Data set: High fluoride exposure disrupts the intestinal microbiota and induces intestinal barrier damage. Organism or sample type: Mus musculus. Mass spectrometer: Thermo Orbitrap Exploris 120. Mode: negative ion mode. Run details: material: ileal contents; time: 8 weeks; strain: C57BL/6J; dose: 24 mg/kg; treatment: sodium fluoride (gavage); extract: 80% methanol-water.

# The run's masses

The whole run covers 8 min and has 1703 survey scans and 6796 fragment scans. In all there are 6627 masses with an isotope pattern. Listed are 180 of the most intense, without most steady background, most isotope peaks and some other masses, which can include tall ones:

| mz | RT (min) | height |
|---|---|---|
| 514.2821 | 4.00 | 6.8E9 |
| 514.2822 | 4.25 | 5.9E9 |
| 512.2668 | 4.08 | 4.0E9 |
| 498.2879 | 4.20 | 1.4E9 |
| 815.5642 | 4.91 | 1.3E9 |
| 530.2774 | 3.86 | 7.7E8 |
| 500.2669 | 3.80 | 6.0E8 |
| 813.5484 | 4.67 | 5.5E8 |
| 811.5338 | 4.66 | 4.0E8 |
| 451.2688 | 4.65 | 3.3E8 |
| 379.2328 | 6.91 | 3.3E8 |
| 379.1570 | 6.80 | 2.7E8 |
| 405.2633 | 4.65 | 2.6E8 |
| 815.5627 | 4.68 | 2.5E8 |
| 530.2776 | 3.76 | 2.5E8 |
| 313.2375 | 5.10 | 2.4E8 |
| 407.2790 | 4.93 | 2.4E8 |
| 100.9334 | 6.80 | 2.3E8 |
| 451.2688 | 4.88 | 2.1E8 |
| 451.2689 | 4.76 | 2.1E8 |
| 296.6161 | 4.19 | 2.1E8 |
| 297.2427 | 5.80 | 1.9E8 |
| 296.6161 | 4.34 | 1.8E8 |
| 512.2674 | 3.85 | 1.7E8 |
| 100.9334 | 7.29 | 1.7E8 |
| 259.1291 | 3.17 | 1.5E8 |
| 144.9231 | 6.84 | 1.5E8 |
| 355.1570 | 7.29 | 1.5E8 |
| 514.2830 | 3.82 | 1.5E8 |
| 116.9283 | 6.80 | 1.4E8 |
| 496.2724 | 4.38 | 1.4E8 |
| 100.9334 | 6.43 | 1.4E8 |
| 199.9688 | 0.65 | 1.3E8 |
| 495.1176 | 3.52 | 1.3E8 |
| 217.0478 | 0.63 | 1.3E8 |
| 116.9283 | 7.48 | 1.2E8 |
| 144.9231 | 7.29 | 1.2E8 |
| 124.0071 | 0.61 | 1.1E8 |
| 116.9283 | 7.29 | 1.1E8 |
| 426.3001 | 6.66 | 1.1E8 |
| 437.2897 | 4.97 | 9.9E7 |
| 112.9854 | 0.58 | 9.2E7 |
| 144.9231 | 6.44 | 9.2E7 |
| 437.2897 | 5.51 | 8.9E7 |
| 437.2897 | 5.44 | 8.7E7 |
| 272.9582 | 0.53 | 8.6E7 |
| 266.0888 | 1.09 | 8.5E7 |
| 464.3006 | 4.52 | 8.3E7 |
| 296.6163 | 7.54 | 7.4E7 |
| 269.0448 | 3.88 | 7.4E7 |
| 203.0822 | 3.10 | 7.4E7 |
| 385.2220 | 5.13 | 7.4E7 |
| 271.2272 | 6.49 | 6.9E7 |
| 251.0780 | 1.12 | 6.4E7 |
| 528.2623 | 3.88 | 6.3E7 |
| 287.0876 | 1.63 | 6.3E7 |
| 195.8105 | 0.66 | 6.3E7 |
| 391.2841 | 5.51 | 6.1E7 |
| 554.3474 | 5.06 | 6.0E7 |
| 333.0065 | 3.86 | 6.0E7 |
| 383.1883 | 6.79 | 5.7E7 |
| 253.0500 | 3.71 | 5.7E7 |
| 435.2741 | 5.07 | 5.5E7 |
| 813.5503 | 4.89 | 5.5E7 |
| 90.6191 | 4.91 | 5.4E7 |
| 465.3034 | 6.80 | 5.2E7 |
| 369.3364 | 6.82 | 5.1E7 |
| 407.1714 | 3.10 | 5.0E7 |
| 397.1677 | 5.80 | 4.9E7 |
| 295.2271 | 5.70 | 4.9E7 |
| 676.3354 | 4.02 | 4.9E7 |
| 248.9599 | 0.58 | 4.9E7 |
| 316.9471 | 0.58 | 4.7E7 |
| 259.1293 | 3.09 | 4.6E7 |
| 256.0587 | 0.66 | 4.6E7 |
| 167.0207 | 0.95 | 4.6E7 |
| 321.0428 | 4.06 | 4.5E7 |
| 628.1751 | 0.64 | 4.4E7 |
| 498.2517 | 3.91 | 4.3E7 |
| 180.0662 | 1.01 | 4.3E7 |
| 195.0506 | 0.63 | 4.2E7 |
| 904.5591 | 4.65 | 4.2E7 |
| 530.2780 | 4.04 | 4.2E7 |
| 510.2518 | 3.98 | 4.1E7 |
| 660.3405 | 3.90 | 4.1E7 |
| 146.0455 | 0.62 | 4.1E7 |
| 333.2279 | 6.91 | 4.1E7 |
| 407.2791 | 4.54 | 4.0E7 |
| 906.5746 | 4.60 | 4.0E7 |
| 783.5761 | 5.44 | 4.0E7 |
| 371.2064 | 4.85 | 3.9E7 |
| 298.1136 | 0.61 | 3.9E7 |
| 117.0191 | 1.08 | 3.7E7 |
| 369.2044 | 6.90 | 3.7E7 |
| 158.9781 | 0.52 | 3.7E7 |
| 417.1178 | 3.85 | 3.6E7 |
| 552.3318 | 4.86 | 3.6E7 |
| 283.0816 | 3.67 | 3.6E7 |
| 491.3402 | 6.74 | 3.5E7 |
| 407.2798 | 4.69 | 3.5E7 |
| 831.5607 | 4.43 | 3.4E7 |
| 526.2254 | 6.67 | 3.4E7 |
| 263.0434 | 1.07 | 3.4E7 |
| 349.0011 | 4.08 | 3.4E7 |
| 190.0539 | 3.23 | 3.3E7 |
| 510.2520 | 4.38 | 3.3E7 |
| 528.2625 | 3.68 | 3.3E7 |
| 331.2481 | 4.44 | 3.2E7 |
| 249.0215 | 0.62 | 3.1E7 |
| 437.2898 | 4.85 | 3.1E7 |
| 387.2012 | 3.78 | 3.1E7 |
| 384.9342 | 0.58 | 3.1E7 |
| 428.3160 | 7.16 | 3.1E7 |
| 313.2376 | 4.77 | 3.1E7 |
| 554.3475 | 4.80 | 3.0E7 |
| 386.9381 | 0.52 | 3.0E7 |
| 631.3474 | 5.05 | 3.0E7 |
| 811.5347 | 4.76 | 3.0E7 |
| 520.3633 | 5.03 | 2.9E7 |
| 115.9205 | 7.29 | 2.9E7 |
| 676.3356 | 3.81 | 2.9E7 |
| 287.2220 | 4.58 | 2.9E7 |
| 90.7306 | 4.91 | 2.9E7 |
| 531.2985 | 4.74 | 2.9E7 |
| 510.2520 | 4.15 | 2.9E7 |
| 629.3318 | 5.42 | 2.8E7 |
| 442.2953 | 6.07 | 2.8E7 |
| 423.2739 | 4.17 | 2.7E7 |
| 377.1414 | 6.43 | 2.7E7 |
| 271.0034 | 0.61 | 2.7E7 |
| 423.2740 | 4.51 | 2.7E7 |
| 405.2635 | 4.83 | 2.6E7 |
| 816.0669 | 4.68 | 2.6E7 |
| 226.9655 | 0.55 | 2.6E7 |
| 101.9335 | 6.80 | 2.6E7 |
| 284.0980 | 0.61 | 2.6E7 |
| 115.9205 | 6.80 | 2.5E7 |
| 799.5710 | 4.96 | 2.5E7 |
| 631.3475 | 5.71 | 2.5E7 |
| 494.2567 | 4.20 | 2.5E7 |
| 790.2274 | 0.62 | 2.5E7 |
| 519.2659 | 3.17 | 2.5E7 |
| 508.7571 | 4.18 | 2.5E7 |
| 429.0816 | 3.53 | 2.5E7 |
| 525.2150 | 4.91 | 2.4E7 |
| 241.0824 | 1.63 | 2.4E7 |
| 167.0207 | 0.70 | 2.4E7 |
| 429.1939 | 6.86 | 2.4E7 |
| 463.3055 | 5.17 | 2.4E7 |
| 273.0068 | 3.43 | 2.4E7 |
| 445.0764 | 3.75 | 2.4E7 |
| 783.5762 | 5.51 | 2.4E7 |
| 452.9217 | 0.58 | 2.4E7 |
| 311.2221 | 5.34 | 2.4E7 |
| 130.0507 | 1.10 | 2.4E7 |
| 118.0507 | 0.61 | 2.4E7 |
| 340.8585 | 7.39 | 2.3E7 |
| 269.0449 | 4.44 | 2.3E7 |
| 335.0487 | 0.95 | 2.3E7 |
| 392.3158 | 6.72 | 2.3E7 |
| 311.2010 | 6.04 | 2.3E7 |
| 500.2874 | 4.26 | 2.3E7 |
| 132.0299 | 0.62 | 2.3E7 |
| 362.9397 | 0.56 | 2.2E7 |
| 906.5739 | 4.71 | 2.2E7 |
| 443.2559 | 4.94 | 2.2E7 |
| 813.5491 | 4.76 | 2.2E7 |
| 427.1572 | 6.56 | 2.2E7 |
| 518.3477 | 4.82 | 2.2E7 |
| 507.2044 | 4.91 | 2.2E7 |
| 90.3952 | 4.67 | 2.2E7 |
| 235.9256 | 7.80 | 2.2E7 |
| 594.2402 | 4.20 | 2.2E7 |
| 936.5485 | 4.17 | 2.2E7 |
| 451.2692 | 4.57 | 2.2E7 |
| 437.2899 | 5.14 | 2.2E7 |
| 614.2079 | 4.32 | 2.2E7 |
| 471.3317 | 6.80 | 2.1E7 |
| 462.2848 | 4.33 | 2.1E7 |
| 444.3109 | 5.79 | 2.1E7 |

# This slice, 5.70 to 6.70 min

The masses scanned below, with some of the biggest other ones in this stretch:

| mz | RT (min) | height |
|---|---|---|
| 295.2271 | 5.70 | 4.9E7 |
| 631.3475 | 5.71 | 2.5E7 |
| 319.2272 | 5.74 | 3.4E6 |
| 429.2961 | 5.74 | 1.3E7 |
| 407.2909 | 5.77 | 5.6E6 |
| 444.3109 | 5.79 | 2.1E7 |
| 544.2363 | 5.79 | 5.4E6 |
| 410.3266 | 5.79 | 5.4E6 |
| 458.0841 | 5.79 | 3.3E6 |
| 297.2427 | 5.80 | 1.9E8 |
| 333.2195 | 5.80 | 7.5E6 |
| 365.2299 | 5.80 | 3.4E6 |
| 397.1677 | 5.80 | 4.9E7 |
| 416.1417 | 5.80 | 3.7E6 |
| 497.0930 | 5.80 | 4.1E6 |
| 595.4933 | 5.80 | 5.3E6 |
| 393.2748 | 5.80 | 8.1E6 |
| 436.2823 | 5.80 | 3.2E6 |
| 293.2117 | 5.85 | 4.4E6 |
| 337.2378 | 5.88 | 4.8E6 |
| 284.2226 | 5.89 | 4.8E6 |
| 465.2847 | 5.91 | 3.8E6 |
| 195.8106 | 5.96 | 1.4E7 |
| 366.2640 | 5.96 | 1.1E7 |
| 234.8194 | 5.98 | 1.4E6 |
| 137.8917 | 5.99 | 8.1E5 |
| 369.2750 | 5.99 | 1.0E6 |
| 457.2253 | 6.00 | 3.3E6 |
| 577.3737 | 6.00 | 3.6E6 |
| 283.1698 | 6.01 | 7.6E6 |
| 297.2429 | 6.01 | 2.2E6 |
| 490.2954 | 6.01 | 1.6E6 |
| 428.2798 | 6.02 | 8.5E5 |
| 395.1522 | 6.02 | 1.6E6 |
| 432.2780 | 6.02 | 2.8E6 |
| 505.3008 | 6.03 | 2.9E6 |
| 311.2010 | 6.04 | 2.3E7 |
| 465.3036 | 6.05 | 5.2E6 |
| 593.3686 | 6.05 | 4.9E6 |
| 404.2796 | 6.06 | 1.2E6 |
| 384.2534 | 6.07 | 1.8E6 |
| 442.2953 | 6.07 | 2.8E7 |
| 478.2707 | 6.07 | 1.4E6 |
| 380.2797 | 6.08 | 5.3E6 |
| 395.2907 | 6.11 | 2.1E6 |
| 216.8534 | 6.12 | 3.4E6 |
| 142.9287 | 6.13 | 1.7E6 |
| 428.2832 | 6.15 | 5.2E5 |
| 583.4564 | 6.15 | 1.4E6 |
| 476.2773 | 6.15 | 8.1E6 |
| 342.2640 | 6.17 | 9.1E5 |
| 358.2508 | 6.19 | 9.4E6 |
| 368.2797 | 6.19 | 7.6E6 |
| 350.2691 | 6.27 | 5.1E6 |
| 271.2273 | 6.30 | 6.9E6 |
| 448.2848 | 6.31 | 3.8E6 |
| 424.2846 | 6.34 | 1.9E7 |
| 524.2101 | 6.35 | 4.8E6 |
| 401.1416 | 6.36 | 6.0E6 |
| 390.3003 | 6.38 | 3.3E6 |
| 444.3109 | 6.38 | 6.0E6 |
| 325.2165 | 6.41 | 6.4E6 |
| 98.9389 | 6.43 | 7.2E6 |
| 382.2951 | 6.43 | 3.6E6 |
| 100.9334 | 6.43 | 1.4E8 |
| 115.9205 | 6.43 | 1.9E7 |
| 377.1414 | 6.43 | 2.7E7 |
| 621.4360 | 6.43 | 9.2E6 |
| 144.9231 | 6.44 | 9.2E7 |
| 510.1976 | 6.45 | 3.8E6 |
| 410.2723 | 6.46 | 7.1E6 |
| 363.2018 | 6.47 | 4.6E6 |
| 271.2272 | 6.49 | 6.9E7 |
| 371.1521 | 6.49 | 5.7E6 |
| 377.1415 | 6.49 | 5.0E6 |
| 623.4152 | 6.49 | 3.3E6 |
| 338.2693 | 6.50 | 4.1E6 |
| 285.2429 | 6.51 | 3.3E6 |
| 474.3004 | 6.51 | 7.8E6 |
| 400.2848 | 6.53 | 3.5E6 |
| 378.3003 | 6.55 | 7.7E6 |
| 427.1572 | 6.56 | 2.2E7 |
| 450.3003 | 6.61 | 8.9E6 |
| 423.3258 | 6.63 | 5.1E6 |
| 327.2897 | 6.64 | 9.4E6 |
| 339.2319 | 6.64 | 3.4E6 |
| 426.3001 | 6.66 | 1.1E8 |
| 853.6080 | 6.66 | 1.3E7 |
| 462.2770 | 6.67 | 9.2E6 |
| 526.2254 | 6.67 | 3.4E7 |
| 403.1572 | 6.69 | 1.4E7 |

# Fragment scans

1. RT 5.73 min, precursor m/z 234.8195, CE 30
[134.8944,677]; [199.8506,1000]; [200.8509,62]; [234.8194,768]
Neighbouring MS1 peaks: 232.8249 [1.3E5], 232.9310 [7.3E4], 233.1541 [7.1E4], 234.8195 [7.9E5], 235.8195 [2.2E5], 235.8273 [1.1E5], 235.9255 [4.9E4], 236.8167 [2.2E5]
Reads as inorganic or metal-containing ion.

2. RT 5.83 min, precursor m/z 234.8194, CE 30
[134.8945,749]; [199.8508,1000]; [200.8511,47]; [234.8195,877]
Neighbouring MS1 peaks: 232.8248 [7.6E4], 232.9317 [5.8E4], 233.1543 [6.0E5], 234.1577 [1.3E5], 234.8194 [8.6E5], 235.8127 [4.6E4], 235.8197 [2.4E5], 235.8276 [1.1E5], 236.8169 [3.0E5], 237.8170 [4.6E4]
Reads as inorganic or metal-containing ion.

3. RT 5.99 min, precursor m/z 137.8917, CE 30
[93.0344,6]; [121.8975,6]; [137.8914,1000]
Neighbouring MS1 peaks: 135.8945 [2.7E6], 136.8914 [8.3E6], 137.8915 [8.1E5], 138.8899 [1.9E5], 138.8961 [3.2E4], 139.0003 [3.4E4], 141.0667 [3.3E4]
Reads as inorganic or metal-containing ion. A better scan would help confirm this.

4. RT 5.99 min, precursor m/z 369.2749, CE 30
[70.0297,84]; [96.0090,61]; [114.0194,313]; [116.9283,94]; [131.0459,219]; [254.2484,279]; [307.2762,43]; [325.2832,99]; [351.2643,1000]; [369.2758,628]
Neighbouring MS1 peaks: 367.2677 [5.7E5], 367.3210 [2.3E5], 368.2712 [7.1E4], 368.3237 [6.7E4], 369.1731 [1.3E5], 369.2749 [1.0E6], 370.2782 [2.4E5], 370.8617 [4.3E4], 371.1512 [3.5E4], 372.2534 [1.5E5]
The ion is C20H37N2O4-.
Fragment ions: 70.0297 C3H4NO-; 96.0090 C4H2NO2-; 114.0194 C4H4NO3-; 131.0459 C4H7N2O3-; 254.2484 C16H32NO-; 351.2643 C20H35N2O3- loss of H2O; 369.2758 C20H37N2O4- (precursor)

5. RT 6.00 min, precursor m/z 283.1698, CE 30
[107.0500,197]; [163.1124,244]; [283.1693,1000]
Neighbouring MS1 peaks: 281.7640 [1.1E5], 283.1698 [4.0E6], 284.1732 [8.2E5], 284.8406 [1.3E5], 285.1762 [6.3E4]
Ion C19H23O2-, likely [M-H]- of C19H24O2; structure open. Likely class: Benzene and substituted derivatives.
Candidates for C19H24O2 [M-H]-, with the chance of each: Cc1ccc(O)c(Cc2cc(C)cc(C(C)(C)C)c2O)c1: 0.47; something else: 0.53
Fragment ions: 107.0500 C7H7O-; 163.1124 C11H15O-; 283.1693 C19H23O2- (precursor)

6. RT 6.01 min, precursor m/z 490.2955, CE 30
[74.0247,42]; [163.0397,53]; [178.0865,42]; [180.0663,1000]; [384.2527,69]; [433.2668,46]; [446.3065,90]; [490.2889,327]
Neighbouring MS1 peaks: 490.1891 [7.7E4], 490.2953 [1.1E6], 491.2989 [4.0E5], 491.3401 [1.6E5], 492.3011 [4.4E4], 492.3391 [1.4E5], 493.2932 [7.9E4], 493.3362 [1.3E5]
Ion C31H40NO4-, likely [M-H]- of C31H41NO4; structure open.
Fragment ions: 74.0247 C2H4NO2-; 163.0397 C9H7O3-; 178.0865 C10H12NO2-; 180.0663 C9H10NO3-; 384.2527 C24H34NO3-; 446.3065 C30H40NO2- loss of CO2

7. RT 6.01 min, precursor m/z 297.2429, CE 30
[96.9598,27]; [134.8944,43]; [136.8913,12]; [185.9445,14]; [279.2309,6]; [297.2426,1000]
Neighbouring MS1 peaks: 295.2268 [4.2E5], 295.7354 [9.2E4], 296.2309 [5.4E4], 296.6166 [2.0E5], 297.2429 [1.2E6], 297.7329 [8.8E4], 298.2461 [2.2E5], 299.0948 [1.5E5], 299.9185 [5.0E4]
The ion is C18H33O3-. Possibly formed in the source.

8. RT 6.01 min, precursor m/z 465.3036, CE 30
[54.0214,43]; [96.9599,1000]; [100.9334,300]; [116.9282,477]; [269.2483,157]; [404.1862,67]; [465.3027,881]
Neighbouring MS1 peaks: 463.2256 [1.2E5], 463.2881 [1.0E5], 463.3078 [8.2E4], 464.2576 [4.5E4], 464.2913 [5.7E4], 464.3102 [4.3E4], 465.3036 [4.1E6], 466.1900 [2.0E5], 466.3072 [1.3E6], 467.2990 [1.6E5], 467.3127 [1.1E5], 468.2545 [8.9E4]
Tentatively cholesterol sulfate, CC(C)CCCC(C)C1CCC2C3CC=C4CC(OS(=O)(=O)O)CCC4(C)C3CCC12C or a related isomer (C27H46O4S, [M-H]-). Likely class: Steroids and steroid derivatives.
Candidates for C27H46O4S [M-H]-, with the chance of each: cholesterol sulfate, CC(C)CCCC(C)C1CCC2C3CC=C4CC(OS(=O)(=O)O)CCC4(C)C3CCC12C: 0.33; CC(CCC(C)(C)C)C1CCC2C3CC=C4CC(OS(=O)(=O)O)CCC4(C)C3CCC12C: 0.04; something else: 0.63
Fragment ions: 96.9599 HO4S-; 269.2483 C17H33O2-; 465.3027 C27H45O4S- (precursor)

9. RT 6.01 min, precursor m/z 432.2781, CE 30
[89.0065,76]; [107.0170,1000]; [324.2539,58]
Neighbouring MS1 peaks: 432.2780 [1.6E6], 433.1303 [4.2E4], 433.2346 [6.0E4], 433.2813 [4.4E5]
Ion C22H42NO5S-, likely [M-H]- of C22H43NO5S; structure open.
Candidates for C22H43NO5S [M-H]-, with the chance of each: CCCCCCCCCCCCCCCC(=O)NC(CSCC(O)CO)C(=O)O: 0.49; CCCCCCCCCCCCCCCC(=O)NC(CSC(CO)CO)C(=O)O: 0.06; something else: 0.45
Fragment ions: 89.0065 C3H5OS-; 107.0170 C3H7O2S-; 324.2539 C19H34NO3-

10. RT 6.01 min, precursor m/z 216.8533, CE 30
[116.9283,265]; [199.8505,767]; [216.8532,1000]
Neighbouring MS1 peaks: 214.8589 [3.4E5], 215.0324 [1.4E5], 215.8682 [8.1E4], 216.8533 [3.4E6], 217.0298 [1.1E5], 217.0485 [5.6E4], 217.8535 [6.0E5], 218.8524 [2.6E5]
Reads as inorganic or metal-containing ion.

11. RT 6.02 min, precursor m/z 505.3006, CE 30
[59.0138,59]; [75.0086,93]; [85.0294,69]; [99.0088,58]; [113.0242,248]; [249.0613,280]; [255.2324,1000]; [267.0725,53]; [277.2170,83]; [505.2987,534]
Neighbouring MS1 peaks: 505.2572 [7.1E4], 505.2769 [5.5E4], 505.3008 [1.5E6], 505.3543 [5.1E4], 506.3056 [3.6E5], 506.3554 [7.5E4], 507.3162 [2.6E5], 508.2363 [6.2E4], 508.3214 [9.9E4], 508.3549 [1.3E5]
The ion is C25H45O10-. Likely class: Fatty Acyls.
Fragment ions: 59.0138 C2H3O2-; 75.0086 C2H3O3-; 85.0294 C4H5O2-; 99.0088 C4H3O3-; 113.0242 C5H5O3-; 249.0613 C9H13O8-; 255.2324 C16H31O2-; 267.0725 C9H15O9-; 277.2170 C18H29O2-; 505.2987 C25H45O10- (precursor)

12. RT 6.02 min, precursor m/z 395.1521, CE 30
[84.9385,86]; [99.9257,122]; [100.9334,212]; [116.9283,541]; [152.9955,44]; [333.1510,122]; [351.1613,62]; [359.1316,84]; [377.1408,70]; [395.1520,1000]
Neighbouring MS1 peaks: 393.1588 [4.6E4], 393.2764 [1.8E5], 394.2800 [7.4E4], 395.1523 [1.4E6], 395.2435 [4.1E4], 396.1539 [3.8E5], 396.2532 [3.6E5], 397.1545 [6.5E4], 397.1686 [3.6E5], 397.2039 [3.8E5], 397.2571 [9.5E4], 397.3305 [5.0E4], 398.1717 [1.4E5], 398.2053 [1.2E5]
Mass differences fit H2O to 377.1408, 2 H2O to 359.1316, CO2 to 351.1613.

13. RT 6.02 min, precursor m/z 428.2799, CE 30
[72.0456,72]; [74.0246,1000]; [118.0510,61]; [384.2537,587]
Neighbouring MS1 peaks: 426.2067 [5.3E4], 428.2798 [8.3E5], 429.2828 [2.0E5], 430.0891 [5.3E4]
Ion C26H38NO4-, likely [M-H]- of C26H39NO4; structure open. Likely class: Carboxylic acids and derivatives.
Fragment ions: 72.0456 C3H6NO-; 74.0246 C2H4NO2-; 118.0510 C4H8NO3-; 384.2537 C24H34NO3- loss of C2H4O

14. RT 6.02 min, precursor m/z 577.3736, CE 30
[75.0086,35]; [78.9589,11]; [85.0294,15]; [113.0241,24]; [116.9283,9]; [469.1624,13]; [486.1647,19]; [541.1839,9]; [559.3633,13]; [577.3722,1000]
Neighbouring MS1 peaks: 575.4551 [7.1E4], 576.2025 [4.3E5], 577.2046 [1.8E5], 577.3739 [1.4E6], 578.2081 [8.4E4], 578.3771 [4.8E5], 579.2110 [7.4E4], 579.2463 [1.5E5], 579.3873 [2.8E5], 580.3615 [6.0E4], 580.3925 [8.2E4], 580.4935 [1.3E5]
Ion formula probably C33H53O8-.
Fragment ions: 75.0086 C2H3O3-; 85.0294 C4H5O2-; 113.0241 C5H5O3-; 559.3633 C33H51O7- loss of H2O; 577.3722 C33H53O8- (precursor)

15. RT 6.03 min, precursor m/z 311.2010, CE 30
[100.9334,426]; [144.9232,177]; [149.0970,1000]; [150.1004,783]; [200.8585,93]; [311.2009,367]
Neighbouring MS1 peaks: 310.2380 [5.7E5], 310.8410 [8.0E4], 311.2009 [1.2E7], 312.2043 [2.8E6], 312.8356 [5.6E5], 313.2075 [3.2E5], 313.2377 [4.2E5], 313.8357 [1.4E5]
Ion C21H27O2-, likely [M-H]- of C21H28O2; structure open. Much of the strong signal is not assigned to this ion.

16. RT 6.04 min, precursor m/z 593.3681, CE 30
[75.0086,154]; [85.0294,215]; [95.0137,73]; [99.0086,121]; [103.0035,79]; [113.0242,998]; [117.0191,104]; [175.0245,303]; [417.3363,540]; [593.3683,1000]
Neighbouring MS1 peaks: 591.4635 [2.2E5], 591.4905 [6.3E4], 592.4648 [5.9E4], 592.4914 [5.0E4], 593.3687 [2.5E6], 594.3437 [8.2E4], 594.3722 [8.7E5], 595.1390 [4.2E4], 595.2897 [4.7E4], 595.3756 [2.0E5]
The ion is C33H53O9-.
Fragment ions: 75.0086 C2H3O3-; 85.0294 C4H5O2-; 95.0137 C5H3O2-; 99.0086 C4H3O3-; 103.0035 C3H3O4-; 113.0242 C5H5O3-; 117.0191 C4H5O4-; 175.0245 C6H7O6-; 417.3363 C27H45O3-; 593.3683 C33H53O9- (precursor)

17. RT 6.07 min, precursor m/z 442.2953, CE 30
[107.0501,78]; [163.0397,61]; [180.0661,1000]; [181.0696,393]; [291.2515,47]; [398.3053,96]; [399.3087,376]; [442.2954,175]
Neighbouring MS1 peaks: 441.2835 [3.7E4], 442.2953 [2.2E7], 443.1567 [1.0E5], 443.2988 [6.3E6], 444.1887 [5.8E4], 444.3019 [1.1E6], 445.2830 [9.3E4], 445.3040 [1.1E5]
A weak lead: FA 18:2 amide of tyrosine, C27H41NO4, [M-H]-.
Fragment ions: 107.0501 C7H7O-; 163.0397 C9H7O3-; 180.0661 C9H10NO3-; 398.3053 C26H40NO2- loss of CO2; 442.2954 C27H40NO4- (precursor)

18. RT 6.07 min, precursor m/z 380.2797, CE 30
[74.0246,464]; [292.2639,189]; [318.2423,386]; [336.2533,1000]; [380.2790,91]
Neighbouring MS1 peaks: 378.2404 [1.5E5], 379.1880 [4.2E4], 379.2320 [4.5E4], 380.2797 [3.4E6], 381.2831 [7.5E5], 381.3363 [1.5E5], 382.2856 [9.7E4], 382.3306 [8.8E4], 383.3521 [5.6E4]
The ion is C22H38NO4-. Likely class: Carboxylic acids and derivatives. Possibly formed in the source.
Fragment ions: 74.0246 C2H4NO2-; 292.2639 C19H34NO- loss of C3H4O3; 318.2423 C20H32NO2- loss of C2H6O2; 336.2533 C20H34NO3- loss of C2H4O; 380.2790 C22H38NO4- (precursor)

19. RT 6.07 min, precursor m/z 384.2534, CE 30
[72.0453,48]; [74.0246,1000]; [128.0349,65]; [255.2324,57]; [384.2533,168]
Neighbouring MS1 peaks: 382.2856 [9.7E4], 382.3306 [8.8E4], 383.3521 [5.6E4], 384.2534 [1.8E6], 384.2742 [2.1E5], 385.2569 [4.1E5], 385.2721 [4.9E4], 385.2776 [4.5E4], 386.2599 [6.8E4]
The ion is C24H34NO3-.
Fragment ions: 72.0453 C3H6NO-; 74.0246 C2H4NO2-; 128.0349 C5H6NO3-; 384.2533 C24H34NO3- (precursor)

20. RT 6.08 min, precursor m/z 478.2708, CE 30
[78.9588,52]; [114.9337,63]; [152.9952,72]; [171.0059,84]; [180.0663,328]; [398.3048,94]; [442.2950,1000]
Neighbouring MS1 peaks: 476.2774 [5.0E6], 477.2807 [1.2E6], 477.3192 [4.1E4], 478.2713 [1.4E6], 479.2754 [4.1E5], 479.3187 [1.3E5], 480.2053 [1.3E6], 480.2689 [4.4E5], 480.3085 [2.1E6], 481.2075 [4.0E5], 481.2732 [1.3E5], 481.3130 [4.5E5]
Comes out with scan 17, and the two masses fit one molecule, C27H41NO4, as [M-H]- there and [M+Cl]- here. A weak lead: FA 18:2 amide of tyrosine, C27H41NO4, [M+Cl]-.
Fragment ions: 78.9588 CClO2-; 152.9952 C4H6ClO4-; 180.0663 C9H10NO3-; 398.3048 C26H40NO2- loss of CHClO2; 442.2950 C27H40NO4- loss of HCl

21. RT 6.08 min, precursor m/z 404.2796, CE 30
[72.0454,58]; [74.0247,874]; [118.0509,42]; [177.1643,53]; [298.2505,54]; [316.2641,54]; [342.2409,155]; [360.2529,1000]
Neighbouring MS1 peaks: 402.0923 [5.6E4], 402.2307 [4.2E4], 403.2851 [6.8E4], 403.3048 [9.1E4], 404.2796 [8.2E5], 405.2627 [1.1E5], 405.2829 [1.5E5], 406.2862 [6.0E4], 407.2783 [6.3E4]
Probably FA 20:4 amide of threonine, C24H39NO4, as [M-H]-.
Fragment ions: 72.0454 C3H6NO-; 74.0247 C2H4NO2-; 118.0509 C4H8NO3-; 177.1643 C13H21-; 316.2641 C21H34NO- loss of C3H4O3; 360.2529 C22H34NO3- loss of C2H4O

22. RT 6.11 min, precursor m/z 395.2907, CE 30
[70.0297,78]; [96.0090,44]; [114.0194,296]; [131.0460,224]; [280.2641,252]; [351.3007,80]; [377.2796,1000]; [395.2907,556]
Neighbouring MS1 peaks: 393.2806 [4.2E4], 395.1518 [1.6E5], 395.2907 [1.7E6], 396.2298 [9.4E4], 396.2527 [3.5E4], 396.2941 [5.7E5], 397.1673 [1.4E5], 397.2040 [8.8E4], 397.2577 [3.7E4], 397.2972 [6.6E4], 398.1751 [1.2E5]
The ion is C22H39N2O4-. Likely class: Carboxylic acids and derivatives.
Fragment ions: 70.0297 C3H4NO-; 96.0090 C4H2NO2-; 114.0194 C4H4NO3-; 131.0460 C4H7N2O3-; 280.2641 C18H34NO-; 351.3007 C21H39N2O2- loss of CO2; 377.2796 C22H37N2O3- loss of H2O; 395.2907 C22H39N2O4- (precursor)

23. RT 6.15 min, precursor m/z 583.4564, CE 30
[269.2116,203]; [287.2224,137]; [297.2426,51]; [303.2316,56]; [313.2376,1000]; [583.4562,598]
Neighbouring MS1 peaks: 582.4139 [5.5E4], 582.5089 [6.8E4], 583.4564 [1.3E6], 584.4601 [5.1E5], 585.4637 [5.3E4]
The ion is C34H63O7-.
Fragment ions: 269.2116 C16H29O3-; 287.2224 C16H31O4-; 297.2426 C18H33O3-; 303.2316 C20H31O2-; 313.2376 C18H33O4-; 583.4562 C34H63O7- (precursor)

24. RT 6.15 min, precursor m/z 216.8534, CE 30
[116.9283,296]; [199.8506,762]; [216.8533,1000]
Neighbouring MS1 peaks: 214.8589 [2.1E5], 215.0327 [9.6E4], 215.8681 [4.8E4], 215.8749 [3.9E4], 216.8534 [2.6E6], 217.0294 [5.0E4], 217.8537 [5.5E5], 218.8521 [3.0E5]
Reads as inorganic or metal-containing ion.

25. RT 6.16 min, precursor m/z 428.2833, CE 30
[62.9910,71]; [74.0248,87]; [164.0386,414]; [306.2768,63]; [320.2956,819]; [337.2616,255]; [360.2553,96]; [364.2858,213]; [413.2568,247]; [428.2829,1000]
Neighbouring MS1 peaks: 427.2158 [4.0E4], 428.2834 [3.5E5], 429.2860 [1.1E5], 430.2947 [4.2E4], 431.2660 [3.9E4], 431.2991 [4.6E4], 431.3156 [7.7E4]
Ranked ion formulas (unconfirmed): C23H42NO4S- 0.59. The first would be C23H43NO4S as [M-H]-. If C23H42NO4S-: peaks explained: 364.2858 C22H38NO3-, 320.2956 C21H38NO-, 164.0386 C5H10NO3S-, 74.0248 C2H4NO2-, 62.9910 CH3OS-.

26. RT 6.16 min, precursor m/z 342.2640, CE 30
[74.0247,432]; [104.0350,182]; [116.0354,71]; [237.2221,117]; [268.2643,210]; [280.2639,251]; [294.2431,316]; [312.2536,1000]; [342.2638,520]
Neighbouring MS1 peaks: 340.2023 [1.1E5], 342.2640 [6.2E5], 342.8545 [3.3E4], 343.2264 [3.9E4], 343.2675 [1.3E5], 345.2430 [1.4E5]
Likely Ser-C16:0, CCCCCCCCCCCCCCCC(=O)NC(CO)C(=O)O or a close isomer (C19H37NO4, [M-H]-).
Fragment ions: 74.0247 C2H4NO2-; 104.0350 C3H6NO3-; 116.0354 C4H6NO3-; 237.2221 C16H29O-; 268.2643 C17H34NO- loss of C2H2O3; 280.2639 C18H34NO- loss of CH2O3; 294.2431 C18H32NO2- loss of CH4O2; 312.2536 C18H34NO3- loss of CH2O; 342.2638 C19H36NO4- (precursor)

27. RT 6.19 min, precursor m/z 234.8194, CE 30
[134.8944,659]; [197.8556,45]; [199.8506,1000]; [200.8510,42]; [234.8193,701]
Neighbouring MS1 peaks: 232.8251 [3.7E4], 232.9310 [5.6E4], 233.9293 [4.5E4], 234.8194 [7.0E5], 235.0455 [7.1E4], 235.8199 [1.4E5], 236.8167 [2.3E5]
Reads as inorganic or metal-containing ion.

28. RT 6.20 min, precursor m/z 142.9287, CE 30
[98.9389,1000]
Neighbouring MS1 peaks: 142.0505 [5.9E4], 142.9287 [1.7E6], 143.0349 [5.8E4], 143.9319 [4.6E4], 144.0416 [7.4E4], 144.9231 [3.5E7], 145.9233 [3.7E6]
Reads as inorganic or metal-containing ion. A better scan would help confirm this.

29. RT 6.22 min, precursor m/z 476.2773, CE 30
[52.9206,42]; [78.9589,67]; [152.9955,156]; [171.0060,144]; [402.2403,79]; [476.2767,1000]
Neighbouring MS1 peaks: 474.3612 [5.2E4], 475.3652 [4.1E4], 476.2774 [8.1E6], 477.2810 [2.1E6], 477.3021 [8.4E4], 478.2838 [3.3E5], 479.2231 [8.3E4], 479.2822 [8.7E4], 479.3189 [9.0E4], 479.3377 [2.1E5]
The ion is C23H43NO7P-.
Fragment ions: 78.9589 O3P-; 152.9955 C3H6O5P-; 171.0060 C3H8O6P-; 402.2403 C20H37NO5P- loss of C3H6O2; 476.2767 C23H43NO7P- (precursor)

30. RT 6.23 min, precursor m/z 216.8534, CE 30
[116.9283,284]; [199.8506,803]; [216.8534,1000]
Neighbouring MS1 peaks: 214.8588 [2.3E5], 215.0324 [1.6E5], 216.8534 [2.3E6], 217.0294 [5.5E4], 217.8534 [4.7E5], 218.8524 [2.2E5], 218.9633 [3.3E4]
Reads as inorganic or metal-containing ion.

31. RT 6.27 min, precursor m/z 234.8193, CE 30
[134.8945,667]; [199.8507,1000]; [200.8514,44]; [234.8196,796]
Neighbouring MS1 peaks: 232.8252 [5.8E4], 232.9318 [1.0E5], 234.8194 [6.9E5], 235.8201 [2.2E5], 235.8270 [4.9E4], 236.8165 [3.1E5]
Reads as inorganic or metal-containing ion.

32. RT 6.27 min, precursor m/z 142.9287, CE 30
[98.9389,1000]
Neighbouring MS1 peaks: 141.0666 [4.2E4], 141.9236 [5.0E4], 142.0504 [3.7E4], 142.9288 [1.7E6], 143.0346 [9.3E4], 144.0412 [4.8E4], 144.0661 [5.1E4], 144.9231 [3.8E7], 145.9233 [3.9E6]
Reads as inorganic or metal-containing ion. A better scan would help confirm this.

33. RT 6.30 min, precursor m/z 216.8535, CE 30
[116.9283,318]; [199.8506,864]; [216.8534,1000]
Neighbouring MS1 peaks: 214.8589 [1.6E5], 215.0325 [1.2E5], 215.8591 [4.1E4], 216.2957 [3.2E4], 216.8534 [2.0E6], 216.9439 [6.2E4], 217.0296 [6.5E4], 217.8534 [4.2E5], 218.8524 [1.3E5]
Reads as inorganic or metal-containing ion.

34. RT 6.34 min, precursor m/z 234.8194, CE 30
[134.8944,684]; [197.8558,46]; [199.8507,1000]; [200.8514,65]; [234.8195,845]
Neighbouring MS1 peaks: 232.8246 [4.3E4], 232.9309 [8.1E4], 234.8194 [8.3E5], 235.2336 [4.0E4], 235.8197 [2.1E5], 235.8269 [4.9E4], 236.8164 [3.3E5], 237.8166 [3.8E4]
Reads as inorganic or metal-containing ion. A better scan would help confirm this.

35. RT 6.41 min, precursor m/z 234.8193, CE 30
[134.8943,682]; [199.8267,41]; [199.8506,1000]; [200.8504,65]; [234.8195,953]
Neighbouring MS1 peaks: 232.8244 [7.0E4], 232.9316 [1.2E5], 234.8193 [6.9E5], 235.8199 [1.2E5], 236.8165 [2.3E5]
Reads as inorganic or metal-containing ion.

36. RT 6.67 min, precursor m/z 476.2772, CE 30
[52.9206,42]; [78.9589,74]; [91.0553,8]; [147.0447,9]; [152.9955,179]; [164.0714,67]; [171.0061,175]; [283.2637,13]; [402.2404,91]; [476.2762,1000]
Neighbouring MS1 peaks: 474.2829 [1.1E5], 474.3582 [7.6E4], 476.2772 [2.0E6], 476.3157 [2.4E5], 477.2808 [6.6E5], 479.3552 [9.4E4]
The ion is C23H43NO7P-.
Fragment ions: 78.9589 O3P-; 91.0553 C7H7-; 147.0447 C9H7O2-; 152.9955 C3H6O5P-; 164.0714 C9H10NO2-; 171.0061 C3H8O6P-; 283.2637 C18H35O2-; 402.2404 C20H37NO5P- loss of C3H6O2; 476.2762 C23H43NO7P- (precursor)

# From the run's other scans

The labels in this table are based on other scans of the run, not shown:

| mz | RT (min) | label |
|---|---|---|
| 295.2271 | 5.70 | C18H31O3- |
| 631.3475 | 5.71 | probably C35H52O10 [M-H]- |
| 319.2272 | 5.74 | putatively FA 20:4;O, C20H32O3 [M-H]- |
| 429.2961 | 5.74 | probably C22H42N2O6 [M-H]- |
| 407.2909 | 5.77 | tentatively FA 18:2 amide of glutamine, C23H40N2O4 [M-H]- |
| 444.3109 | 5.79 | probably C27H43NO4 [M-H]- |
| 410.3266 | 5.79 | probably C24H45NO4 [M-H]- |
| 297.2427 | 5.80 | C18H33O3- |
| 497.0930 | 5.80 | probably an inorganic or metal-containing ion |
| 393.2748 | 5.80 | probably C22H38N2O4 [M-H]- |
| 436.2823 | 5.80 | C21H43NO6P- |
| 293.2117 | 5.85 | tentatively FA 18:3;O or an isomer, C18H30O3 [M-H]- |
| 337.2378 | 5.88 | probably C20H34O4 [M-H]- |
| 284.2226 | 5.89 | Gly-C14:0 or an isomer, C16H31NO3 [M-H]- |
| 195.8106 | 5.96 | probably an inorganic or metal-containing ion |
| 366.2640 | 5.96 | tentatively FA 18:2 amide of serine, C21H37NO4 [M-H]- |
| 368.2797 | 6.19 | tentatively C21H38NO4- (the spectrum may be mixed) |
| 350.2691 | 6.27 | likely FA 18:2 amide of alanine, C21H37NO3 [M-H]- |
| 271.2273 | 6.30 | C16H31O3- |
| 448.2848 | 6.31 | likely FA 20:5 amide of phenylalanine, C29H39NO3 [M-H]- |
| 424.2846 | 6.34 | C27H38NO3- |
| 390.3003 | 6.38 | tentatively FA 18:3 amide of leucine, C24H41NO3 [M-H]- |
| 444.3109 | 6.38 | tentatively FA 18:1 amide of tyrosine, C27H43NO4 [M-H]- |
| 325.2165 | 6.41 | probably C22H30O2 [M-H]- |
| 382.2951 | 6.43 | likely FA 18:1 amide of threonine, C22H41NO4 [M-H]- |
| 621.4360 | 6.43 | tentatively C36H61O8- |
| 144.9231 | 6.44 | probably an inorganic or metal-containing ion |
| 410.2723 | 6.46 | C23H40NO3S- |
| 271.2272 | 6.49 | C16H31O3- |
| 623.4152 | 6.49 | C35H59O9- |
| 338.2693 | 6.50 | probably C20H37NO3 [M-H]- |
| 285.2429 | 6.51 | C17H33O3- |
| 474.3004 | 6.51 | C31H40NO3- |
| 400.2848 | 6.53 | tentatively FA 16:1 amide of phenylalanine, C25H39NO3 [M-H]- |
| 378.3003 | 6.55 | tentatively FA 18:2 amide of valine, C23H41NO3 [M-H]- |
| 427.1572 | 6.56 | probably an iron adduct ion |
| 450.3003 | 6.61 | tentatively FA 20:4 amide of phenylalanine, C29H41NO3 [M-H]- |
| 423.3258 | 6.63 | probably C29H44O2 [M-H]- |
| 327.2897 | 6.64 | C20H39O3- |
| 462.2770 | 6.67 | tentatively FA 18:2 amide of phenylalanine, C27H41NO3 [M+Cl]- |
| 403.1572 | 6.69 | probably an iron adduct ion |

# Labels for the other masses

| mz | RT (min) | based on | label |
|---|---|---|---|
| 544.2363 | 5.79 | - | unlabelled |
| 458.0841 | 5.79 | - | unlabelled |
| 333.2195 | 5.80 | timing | probably [M+Cl]- of the molecule that gives 297.2427 (C18H34O3) |
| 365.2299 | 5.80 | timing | probably [M-H+HCOONa]- of the molecule that gives 297.2427 (C18H34O3) |
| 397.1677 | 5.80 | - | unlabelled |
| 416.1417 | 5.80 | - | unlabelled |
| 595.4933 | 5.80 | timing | probably [2M-H]- of the molecule that gives 297.2427 (C18H34O3) |
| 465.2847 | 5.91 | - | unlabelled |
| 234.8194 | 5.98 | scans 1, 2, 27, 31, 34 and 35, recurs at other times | probably an inorganic or metal-containing ion (perhaps background, or a peak's tail) |
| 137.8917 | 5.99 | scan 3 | probably an inorganic or metal-containing ion |
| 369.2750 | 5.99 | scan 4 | C20H37N2O4- |
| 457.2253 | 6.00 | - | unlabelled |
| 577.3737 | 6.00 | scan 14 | tentatively C33H53O8- |
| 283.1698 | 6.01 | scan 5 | probably C19H24O2 [M-H]- |
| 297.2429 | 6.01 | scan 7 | probably C18H33O3- |
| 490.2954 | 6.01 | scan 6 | probably C31H41NO4 [M-H]- |
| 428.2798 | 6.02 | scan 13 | probably C26H39NO4 [M-H]- |
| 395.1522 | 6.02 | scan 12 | unlabelled |
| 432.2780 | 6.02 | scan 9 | probably C22H43NO5S [M-H]- |
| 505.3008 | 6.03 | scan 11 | C25H45O10- |
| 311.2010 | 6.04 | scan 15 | probably C21H28O2 [M-H]- (the spectrum may be mixed) |
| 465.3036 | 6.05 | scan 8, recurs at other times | tentatively cholesterol sulfate or an isomer, C27H46O4S [M-H]- (perhaps background, or a peak's tail) |
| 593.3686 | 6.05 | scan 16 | C33H53O9- |
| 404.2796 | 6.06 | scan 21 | likely FA 20:4 amide of threonine, C24H39NO4 [M-H]- |
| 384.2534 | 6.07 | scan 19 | C24H34NO3- |
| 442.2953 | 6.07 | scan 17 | tentatively FA 18:2 amide of tyrosine, C27H41NO4 [M-H]- |
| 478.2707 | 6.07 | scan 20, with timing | probably [M+Cl]- of the molecule that gives 442.2953 (tentatively FA 18:2 amide of tyrosine) |
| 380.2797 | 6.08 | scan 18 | C22H38NO4- |
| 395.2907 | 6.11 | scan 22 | C22H39N2O4- |
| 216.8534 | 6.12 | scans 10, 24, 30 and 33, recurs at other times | probably an inorganic or metal-containing ion (perhaps background, or a peak's tail) |
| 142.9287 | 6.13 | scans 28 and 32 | probably an inorganic or metal-containing ion |
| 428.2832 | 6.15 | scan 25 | unlabelled |
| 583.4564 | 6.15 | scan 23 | C34H63O7- |
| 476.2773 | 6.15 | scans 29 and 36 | C23H43NO7P- |
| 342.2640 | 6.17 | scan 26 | likely Ser-C16:0 or an isomer, C19H37NO4 [M-H]- |
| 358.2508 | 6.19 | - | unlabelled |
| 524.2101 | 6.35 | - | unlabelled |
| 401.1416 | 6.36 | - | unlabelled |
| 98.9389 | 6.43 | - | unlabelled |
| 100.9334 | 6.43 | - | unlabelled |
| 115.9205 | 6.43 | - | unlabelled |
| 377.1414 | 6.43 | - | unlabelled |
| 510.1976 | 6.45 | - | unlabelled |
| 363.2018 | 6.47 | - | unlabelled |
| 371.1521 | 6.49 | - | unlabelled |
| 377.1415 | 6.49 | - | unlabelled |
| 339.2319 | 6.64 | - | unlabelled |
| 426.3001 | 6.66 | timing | probably [M-H]- of the molecule that gives 462.2770 (tentatively FA 18:2 amide of phenylalanine) |
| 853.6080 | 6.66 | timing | probably [2M-H]- of the molecule that gives 462.2770 (tentatively FA 18:2 amide of phenylalanine) |
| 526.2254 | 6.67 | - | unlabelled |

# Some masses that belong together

- At 5.80 min, 4 masses probably come from one molecule, C18H34O3: 297.2427 [M-H]-, 333.2195 [M+Cl]-, 365.2299 [M-H+HCOONa]- and 595.4933 [2M-H]-.
- At 6.07 min, 2 masses probably come from one molecule, tentatively FA 18:2 amide of tyrosine (C27H41NO4): 442.2953 [M-H]- and 478.2707 [M+Cl]-.
- At 6.67 min, 3 masses probably come from one molecule, tentatively FA 18:2 amide of phenylalanine (C27H41NO3): 462.2770 [M+Cl]-, 426.3001 [M-H]- and 853.6080 [2M-H]-.